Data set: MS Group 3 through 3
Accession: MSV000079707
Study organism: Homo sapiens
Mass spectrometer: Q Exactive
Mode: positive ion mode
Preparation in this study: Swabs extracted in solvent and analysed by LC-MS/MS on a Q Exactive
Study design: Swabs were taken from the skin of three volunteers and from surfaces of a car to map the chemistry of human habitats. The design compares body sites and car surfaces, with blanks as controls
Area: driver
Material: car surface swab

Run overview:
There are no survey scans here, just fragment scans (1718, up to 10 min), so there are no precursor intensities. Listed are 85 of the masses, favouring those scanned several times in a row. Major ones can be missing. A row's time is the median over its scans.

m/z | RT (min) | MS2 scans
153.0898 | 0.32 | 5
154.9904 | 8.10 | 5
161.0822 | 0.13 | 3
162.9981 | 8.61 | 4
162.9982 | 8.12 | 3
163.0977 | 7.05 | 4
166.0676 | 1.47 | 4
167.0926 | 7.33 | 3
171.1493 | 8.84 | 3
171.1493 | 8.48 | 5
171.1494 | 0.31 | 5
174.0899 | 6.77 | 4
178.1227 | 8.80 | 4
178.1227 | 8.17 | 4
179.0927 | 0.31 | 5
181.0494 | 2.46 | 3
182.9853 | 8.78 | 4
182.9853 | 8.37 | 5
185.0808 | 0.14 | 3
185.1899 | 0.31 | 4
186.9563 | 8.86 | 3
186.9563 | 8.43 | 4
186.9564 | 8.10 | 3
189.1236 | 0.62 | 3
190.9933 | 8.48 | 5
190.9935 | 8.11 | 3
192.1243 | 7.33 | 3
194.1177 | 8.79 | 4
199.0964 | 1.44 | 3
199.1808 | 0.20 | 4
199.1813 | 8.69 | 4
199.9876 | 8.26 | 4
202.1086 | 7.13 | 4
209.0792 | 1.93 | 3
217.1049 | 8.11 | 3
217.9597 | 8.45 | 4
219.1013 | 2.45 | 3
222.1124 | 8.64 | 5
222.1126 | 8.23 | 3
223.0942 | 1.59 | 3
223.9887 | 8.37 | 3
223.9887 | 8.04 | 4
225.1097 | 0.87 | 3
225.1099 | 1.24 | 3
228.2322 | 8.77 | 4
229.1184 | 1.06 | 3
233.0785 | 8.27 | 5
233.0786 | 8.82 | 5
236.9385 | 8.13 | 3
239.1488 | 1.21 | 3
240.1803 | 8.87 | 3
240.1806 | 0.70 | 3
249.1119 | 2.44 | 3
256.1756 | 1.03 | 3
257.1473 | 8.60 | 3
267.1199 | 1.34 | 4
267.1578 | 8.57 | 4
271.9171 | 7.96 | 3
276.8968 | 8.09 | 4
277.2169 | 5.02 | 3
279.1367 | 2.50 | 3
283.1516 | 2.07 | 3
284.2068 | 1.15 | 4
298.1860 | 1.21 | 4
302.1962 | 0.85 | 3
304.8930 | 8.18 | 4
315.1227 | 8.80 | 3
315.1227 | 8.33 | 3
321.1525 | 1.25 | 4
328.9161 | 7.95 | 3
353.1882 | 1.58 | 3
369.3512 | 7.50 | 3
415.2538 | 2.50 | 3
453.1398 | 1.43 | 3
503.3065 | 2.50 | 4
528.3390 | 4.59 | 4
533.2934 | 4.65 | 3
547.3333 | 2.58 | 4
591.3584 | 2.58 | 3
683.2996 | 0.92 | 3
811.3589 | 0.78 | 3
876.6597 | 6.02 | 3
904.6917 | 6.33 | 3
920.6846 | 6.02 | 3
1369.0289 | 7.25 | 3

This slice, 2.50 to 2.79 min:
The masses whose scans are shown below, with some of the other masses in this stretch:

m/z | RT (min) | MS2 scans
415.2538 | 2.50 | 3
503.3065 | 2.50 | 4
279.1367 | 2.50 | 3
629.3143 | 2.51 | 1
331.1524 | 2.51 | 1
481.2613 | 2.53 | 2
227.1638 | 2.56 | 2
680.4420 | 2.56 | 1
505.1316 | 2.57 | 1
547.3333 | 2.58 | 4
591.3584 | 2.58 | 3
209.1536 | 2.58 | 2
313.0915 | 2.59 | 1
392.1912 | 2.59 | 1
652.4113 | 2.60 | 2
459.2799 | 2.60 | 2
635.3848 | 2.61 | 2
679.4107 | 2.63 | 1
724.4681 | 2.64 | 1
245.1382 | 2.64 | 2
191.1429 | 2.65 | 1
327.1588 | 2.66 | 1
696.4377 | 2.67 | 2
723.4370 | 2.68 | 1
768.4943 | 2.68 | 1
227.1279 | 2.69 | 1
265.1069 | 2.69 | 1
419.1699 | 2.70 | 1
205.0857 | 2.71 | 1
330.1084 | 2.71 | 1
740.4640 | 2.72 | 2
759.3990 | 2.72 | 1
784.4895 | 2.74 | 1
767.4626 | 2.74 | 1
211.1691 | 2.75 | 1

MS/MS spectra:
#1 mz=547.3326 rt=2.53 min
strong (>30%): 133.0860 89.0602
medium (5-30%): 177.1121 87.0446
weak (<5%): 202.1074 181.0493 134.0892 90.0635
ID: [M+H]+ of C24H50O13, probably dodecaethylene glycol, OCCOCCOCCOCCOCCOCCOCCOCCOCCOCCOCCOCCO. Estimated probability 0.82. Class: Organooxygen compounds.
Structure candidates for C24H50O13 [M+H]+, most likely first:
dodecaethylene glycol, OCCOCCOCCOCCOCCOCCOCCOCCOCCOCCOCCOCCO, p=0.82
none of these, p=0.18
Peak assignments:
m/z 181.0493 C9H9O4+
m/z 89.0602 C4H9O2+ from *CCOCCO
m/z 87.0446 C4H7O2+

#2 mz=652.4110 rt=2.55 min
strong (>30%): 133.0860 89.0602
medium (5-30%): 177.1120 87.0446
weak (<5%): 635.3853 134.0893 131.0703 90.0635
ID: C28H58O15, [M+NH4]+: HO-PEG14-OH or an isomer (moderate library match). OCCOCCOCCOCCOCCOCCOCCOCCOCCOCCOCCOCCOCCOCCO.
Peak assignments:
m/z 635.3853 C28H59O15+ loss of NH3
m/z 131.0703 C6H11O3+
m/z 89.0602 C4H9O2+
m/z 87.0446 C4H7O2+

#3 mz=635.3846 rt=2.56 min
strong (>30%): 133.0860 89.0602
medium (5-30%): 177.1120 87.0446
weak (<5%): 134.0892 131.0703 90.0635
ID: Appears at about the same time as scan 2, and together they fit one molecule, C28H58O15, as [M+NH4]+ there and [M+H]+ here. [M+H]+ of C28H58O15, probably HO-PEG14-OH, OCCOCCOCCOCCOCCOCCOCCOCCOCCOCCOCCOCCOCCOCCO. Estimated probability 0.83. Class: Organooxygen compounds.
Structure candidates for C28H58O15 [M+H]+, most likely first:
HO-PEG14-OH, OCCOCCOCCOCCOCCOCCOCCOCCOCCOCCOCCOCCOCCOCCO, p=0.83
none of these, p=0.17
Peak assignments:
m/z 131.0703 C6H11O3+
m/z 89.0602 C4H9O2+ from *CCOCCO
m/z 87.0446 C4H7O2+

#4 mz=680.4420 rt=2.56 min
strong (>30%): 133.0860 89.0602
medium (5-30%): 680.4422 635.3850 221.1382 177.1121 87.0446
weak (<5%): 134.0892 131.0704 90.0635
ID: Likely formula C30H62O15 ([M+NH4]+, ion C30H66NO15+). Estimated probability 0.87. Class: Organooxygen compounds.
Structure candidates for C30H62O15 [M+NH4]+, most likely first:
CCOCCOCCOCCOCCOCCOCCOCCOCCOCCOCCOCCOCCOCCOCCO, p=0.43
OCCOCCOCCOCCOCCOCCOCCCCOCCOCCOCCOCCOCCOCCOCCO, p=0.17
none of these, p=0.40
Peak assignments:
m/z 680.4422 C30H66NO15+ precursor
m/z 635.3850 C28H59O15+ loss of C2H7N
m/z 221.1382 C10H21O5+
m/z 131.0704 C6H11O3+
m/z 89.0602 C4H9O2+
m/z 87.0446 C4H7O2+

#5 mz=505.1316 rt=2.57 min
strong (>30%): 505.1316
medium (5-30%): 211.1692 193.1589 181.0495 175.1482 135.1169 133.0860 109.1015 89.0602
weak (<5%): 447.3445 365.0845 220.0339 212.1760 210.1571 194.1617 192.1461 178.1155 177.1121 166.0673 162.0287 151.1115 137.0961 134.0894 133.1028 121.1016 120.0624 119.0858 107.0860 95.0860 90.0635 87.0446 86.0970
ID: Tentatively COc1ccc(OC2OC(COC(=O)c3cc(OC)c(O)c(OC)c3)C(O)C(O)C2O)c(O)c1 or a related isomer (C22H26O12, [M+Na]+). Estimated probability 0.50.
Peak assignments:
m/z 505.1316 C22H26NaO12+ precursor
m/z 365.0845 C15H18NaO9+
m/z 193.1589 C13H21O+
m/z 181.0495 C9H9O4+
m/z 175.1482 C13H19+
m/z 162.0287 C7H7NaO3+•
m/z 151.1115 C10H15O+
m/z 137.0961 C9H13O+
m/z 135.1169 C10H15+
m/z 121.1016 C9H13+
m/z 119.0858 C9H11+
m/z 109.1015 C8H13+
m/z 107.0860 C8H11+
m/z 95.0860 C7H11+
m/z 89.0602 C4H9O2+
m/z 87.0446 C4H7O2+

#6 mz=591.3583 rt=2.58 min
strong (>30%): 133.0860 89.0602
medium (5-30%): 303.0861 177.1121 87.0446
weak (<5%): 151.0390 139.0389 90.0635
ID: Level 3: C26H54O14 | [M+H]+ | HO-PEG13-OH or isomer | OCCOCCOCCOCCOCCOCCOCCOCCOCCOCCOCCOCCOCCO.
Peak assignments:
m/z 89.0602 C4H9O2+
m/z 87.0446 C4H7O2+

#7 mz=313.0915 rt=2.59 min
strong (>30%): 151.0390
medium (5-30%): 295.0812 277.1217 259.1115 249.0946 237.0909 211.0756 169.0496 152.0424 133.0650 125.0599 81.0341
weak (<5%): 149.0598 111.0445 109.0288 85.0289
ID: Ion formula probably C14H17O8+. Estimated probability 0.88.
Peak assignments:
m/z 295.0812 C14H15O7+ loss of H2O
m/z 169.0496 C8H9O4+
m/z 151.0390 C8H7O3+
m/z 149.0598 C9H9O2+
m/z 133.0650 C9H9O+
m/z 125.0599 C7H9O2+
m/z 111.0445 C6H7O2+
m/z 109.0288 C6H5O2+
m/z 85.0289 C4H5O2+
m/z 81.0341 C5H5O+

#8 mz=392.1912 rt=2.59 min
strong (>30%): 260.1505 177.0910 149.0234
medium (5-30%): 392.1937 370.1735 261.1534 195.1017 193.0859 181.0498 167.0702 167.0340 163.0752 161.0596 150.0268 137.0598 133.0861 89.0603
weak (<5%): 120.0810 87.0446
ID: Reads as magnesium adduct ion (MgC16H33N2O5Cl+). Estimated probability 0.54.

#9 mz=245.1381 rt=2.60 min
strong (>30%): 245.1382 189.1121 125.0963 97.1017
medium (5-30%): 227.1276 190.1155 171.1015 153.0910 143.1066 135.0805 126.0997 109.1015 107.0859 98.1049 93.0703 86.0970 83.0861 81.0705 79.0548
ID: Ion formula C12H21O5+; adduct and structure open. Estimated probability 0.99.
Peak assignments:
m/z 245.1382 C12H21O5+ precursor
m/z 227.1276 C12H19O4+ loss of H2O
m/z 189.1121 C9H17O4+ loss of C3H4O
m/z 171.1015 C9H15O3+ loss of C3H6O2
m/z 153.0910 C9H13O2+ loss of C3H8O3
m/z 143.1066 C8H15O2+
m/z 135.0805 C9H11O+
m/z 125.0963 C8H13O+
m/z 109.1015 C8H13+
m/z 107.0859 C8H11+
m/z 97.1017 C7H13+
m/z 93.0703 C7H9+
m/z 83.0861 C6H11+
m/z 81.0705 C6H9+
m/z 79.0548 C6H7+

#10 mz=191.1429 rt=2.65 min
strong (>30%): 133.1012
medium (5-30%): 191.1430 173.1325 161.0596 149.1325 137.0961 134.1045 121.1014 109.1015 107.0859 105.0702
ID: Ion formula C13H19O+; adduct and structure open. Estimated probability 1.00.
Peak assignments:
m/z 191.1430 C13H19O+ precursor
m/z 173.1325 C13H17+ loss of H2O
m/z 149.1325 C11H17+ loss of C2H2O
m/z 137.0961 C9H13O+ loss of C4H6
m/z 121.1014 C9H13+ loss of C4H6O
m/z 109.1015 C8H13+ loss of C5H6O
m/z 107.0859 C8H11+ loss of C5H8O
m/z 105.0702 C8H9+ loss of C5H10O

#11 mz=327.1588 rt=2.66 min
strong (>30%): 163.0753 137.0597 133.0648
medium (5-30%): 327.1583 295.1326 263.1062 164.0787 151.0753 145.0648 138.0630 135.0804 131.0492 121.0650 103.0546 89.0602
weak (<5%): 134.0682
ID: Ion formula C20H23O4+; adduct and structure open. Estimated probability 1.00.
Peak assignments:
m/z 327.1583 C20H23O4+ precursor
m/z 295.1326 C19H19O3+ loss of CH4O
m/z 263.1062 C18H15O2+
m/z 163.0753 C10H11O2+
m/z 151.0753 C9H11O2+
m/z 145.0648 C10H9O+
m/z 137.0597 C8H9O2+
m/z 135.0804 C9H11O+
m/z 133.0648 C9H9O+
m/z 131.0492 C9H7O+
m/z 121.0650 C8H9O+
m/z 103.0546 C8H7+

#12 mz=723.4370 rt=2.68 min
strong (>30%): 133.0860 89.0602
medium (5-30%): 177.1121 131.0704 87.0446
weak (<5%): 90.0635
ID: Best structure, with high confidence: HO-PEG16-OH, OCCOCCOCCOCCOCCOCCOCCOCCOCCOCCOCCOCCOCCOCCOCCOCCO (C32H66O17, [M+H]+). Estimated probability 0.95. Class: Organooxygen compounds.
Structure candidates for C32H66O17 [M+H]+, most likely first:
HO-PEG16-OH, OCCOCCOCCOCCOCCOCCOCCOCCOCCOCCOCCOCCOCCOCCOCCOCCO, p=0.95
none of these, p=0.05
Peak assignments:
m/z 131.0704 C6H11O3+
m/z 89.0602 C4H9O2+ from *CCOCCO
m/z 87.0446 C4H7O2+

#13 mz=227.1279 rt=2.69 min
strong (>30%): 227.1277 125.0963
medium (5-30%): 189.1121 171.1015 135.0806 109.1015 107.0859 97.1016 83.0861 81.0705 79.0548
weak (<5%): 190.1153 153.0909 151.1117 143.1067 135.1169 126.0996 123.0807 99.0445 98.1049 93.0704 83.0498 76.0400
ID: Ion formula C12H19O4+; adduct and structure open. Estimated probability 1.00.
Peak assignments:
m/z 227.1277 C12H19O4+ precursor
m/z 189.1121 C9H17O4+ loss of C3H2
m/z 171.1015 C9H15O3+ loss of C3H4O
m/z 153.0909 C9H13O2+ loss of C3H6O2
m/z 151.1117 C10H15O+ loss of C2H4O3
m/z 143.1067 C8H15O2+ loss of C4H4O2
m/z 135.1169 C10H15+ loss of C2H4O4
m/z 135.0806 C9H11O+ loss of C3H8O3
m/z 125.0963 C8H13O+
m/z 123.0807 C8H11O+
m/z 109.1015 C8H13+
m/z 107.0859 C8H11+
m/z 99.0445 C5H7O2+
m/z 97.1016 C7H13+
m/z 93.0704 C7H9+
m/z 83.0861 C6H11+
m/z 83.0498 C5H7O+
m/z 81.0705 C6H9+
m/z 79.0548 C6H7+

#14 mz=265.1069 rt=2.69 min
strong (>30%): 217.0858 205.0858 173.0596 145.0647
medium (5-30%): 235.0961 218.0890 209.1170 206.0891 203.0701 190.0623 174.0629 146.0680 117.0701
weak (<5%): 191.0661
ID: Ion formula C14H17O5+; adduct and structure open. Estimated probability 1.00.
Peak assignments:
m/z 235.0961 C13H15O4+ loss of CH2O
m/z 217.0858 C13H13O3+ loss of CH4O2
m/z 209.1170 C12H17O3+ loss of C2O2
m/z 205.0858 C12H13O3+ loss of C2H4O2
m/z 203.0701 C12H11O3+ loss of C2H6O2
m/z 190.0623 C11H10O3+•
m/z 173.0596 C11H9O2+ loss of C3H8O3
m/z 145.0647 C10H9O+
m/z 117.0701 C9H9+

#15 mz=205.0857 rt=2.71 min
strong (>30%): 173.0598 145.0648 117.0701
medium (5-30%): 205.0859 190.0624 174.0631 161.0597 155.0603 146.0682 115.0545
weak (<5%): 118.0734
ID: Ion formula C12H13O3+; adduct and structure open. Estimated probability 1.00.
Peak assignments:
m/z 205.0859 C12H13O3+ precursor
m/z 190.0624 C11H10O3+•
m/z 173.0598 C11H9O2+ loss of CH4O
m/z 161.0597 C10H9O2+ loss of C2H4O
m/z 145.0648 C10H9O+ loss of C2H4O2
m/z 117.0701 C9H9+ loss of C3H4O3
m/z 115.0545 C9H7+ loss of C3H6O3

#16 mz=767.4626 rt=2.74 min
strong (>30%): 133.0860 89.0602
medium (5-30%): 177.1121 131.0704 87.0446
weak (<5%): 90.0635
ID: [M+H]+ of C34H70O18, probably HO-PEG17-OH, OCCOCCOCCOCCOCCOCCOCCOCCOCCOCCOCCOCCOCCOCCOCCOCCOCCO. Estimated probability 0.80. Class: Organooxygen compounds.
Structure candidates for C34H70O18 [M+H]+, most likely first:
HO-PEG17-OH, OCCOCCOCCOCCOCCOCCOCCOCCOCCOCCOCCOCCOCCOCCOCCOCCOCCO, p=0.80
none of these, p=0.20
Peak assignments:
m/z 131.0704 C6H11O3+
m/z 89.0602 C4H9O2+ from *CCOCCO
m/z 87.0446 C4H7O2+

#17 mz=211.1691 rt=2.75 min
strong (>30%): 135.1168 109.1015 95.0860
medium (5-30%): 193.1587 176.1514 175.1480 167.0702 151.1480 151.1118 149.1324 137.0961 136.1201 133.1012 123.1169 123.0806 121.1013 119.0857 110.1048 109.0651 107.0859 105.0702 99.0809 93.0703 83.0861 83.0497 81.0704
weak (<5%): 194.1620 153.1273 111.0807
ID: Ion formula C13H23O2+; adduct and structure open. Estimated probability 1.00.
Peak assignments:
m/z 193.1587 C13H21O+ loss of H2O
m/z 175.1480 C13H19+ loss of 2 H2O
m/z 153.1273 C10H17O+ loss of C3H6O
m/z 151.1480 C11H19+ loss of C2H4O2
m/z 151.1118 C10H15O+ loss of C3H8O
m/z 149.1324 C11H17+ loss of C2H6O2
m/z 137.0961 C9H13O+ loss of C4H10O
m/z 135.1168 C10H15+ loss of C3H8O2
m/z 123.1169 C9H15+ loss of C4H8O2
m/z 123.0806 C8H11O+ loss of C5H12O
m/z 121.1013 C9H13+ loss of C4H10O2
m/z 111.0807 C7H11O+
m/z 109.1015 C8H13+
m/z 109.0651 C7H9O+
m/z 107.0859 C8H11+
m/z 105.0702 C8H9+
m/z 99.0809 C6H11O+
m/z 95.0860 C7H11+
m/z 93.0703 C7H9+
m/z 83.0861 C6H11+
m/z 83.0497 C5H7O+
m/z 81.0704 C6H9+

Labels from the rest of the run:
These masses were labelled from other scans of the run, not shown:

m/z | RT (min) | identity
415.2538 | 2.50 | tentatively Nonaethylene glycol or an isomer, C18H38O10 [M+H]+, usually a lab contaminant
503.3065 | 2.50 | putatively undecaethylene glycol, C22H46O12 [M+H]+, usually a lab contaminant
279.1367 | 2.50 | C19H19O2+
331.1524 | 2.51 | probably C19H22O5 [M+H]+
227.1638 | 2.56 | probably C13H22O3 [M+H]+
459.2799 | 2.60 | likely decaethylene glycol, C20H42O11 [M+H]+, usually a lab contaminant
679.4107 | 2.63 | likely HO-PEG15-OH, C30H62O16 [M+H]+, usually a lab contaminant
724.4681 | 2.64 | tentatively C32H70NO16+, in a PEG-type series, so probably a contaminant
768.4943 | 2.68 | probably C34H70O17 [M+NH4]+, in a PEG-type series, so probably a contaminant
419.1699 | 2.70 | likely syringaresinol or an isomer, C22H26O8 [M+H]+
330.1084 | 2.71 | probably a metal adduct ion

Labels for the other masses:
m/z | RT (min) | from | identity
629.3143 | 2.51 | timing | probably [M+K]+ of the molecule that gives 591.3584 (tentatively HO-PEG13-OH or an isomer), usually a lab contaminant
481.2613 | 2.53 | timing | probably [M+Na]+ of the molecule that gives 459.2799 (likely decaethylene glycol), usually a lab contaminant
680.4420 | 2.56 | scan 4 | probably C30H62O15 [M+NH4]+, in a PEG-type series, so probably a contaminant
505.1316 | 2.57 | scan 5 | tentatively COc1ccc(OC2OC(COC(=O)c3cc(OC)c(O)c(OC)c3)C(O)C(O)C2O)c(O)c1 or an isomer, C22H26O12 [M+Na]+
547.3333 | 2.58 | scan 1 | likely dodecaethylene glycol, C24H50O13 [M+H]+, usually a lab contaminant
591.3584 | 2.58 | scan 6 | tentatively HO-PEG13-OH or an isomer, C26H54O14 [M+H]+, usually a lab contaminant
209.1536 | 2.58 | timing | probably [M+H-H2O]+ of the molecule that gives 227.1638 (C13H22O3)
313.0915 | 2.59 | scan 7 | tentatively C14H17O8+
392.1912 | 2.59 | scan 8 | probably a magnesium adduct ion
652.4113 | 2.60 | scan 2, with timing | probably [M+NH4]+ of the molecule that gives 635.3848 (likely HO-PEG14-OH), usually a lab contaminant
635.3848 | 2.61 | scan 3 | likely HO-PEG14-OH, C28H58O15 [M+H]+, usually a lab contaminant
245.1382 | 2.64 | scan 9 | C12H21O5+
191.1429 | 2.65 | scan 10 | C13H19O+
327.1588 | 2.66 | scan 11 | C20H23O4+
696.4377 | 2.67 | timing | probably [M+NH4]+ of the molecule that gives 679.4107 (likely HO-PEG15-OH), usually a lab contaminant
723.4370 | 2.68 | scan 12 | HO-PEG16-OH, C32H66O17 [M+H]+, usually a lab contaminant
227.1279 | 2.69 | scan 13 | C12H19O4+
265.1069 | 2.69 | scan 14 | C14H17O5+
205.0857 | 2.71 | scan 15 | C12H13O3+
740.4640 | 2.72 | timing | probably [M+NH4]+ of the molecule that gives 723.4370 (HO-PEG16-OH), usually a lab contaminant
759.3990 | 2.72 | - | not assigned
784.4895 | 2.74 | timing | probably [M+NH4]+ of the molecule that gives 767.4626 (likely HO-PEG17-OH), usually a lab contaminant
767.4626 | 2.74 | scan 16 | likely HO-PEG17-OH, C34H70O18 [M+H]+, usually a lab contaminant
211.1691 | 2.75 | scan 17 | C13H23O2+

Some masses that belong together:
- At 2.56 min, 2 masses probably come from one molecule, C13H22O3: 227.1638 [M+H]+ and 209.1536 [M+H-H2O]+.
- At 2.58 min, 2 masses probably come from one molecule, tentatively HO-PEG13-OH or an isomer (C26H54O14), usually a lab contaminant: 591.3584 [M+H]+ and 629.3143 [M+K]+.
- At 2.60 min, 2 masses probably come from one molecule, likely decaethylene glycol (C20H42O11), usually a lab contaminant: 459.2799 [M+H]+ and 481.2613 [M+Na]+.
- At 2.61 min, 2 masses probably come from one molecule, likely HO-PEG14-OH (C28H58O15), usually a lab contaminant: 635.3848 [M+H]+ and 652.4113 [M+NH4]+.
- At 2.63 min, 2 masses probably come from one molecule, likely HO-PEG15-OH (C30H62O16), usually a lab contaminant: 679.4107 [M+H]+ and 696.4377 [M+NH4]+.
- At 2.68 min, 2 masses probably come from one molecule, HO-PEG16-OH (C32H66O17), usually a lab contaminant: 723.4370 [M+H]+ and 740.4640 [M+NH4]+.
- At 2.74 min, 2 masses probably come from one molecule, likely HO-PEG17-OH (C34H70O18), usually a lab contaminant: 767.4626 [M+H]+ and 784.4895 [M+NH4]+.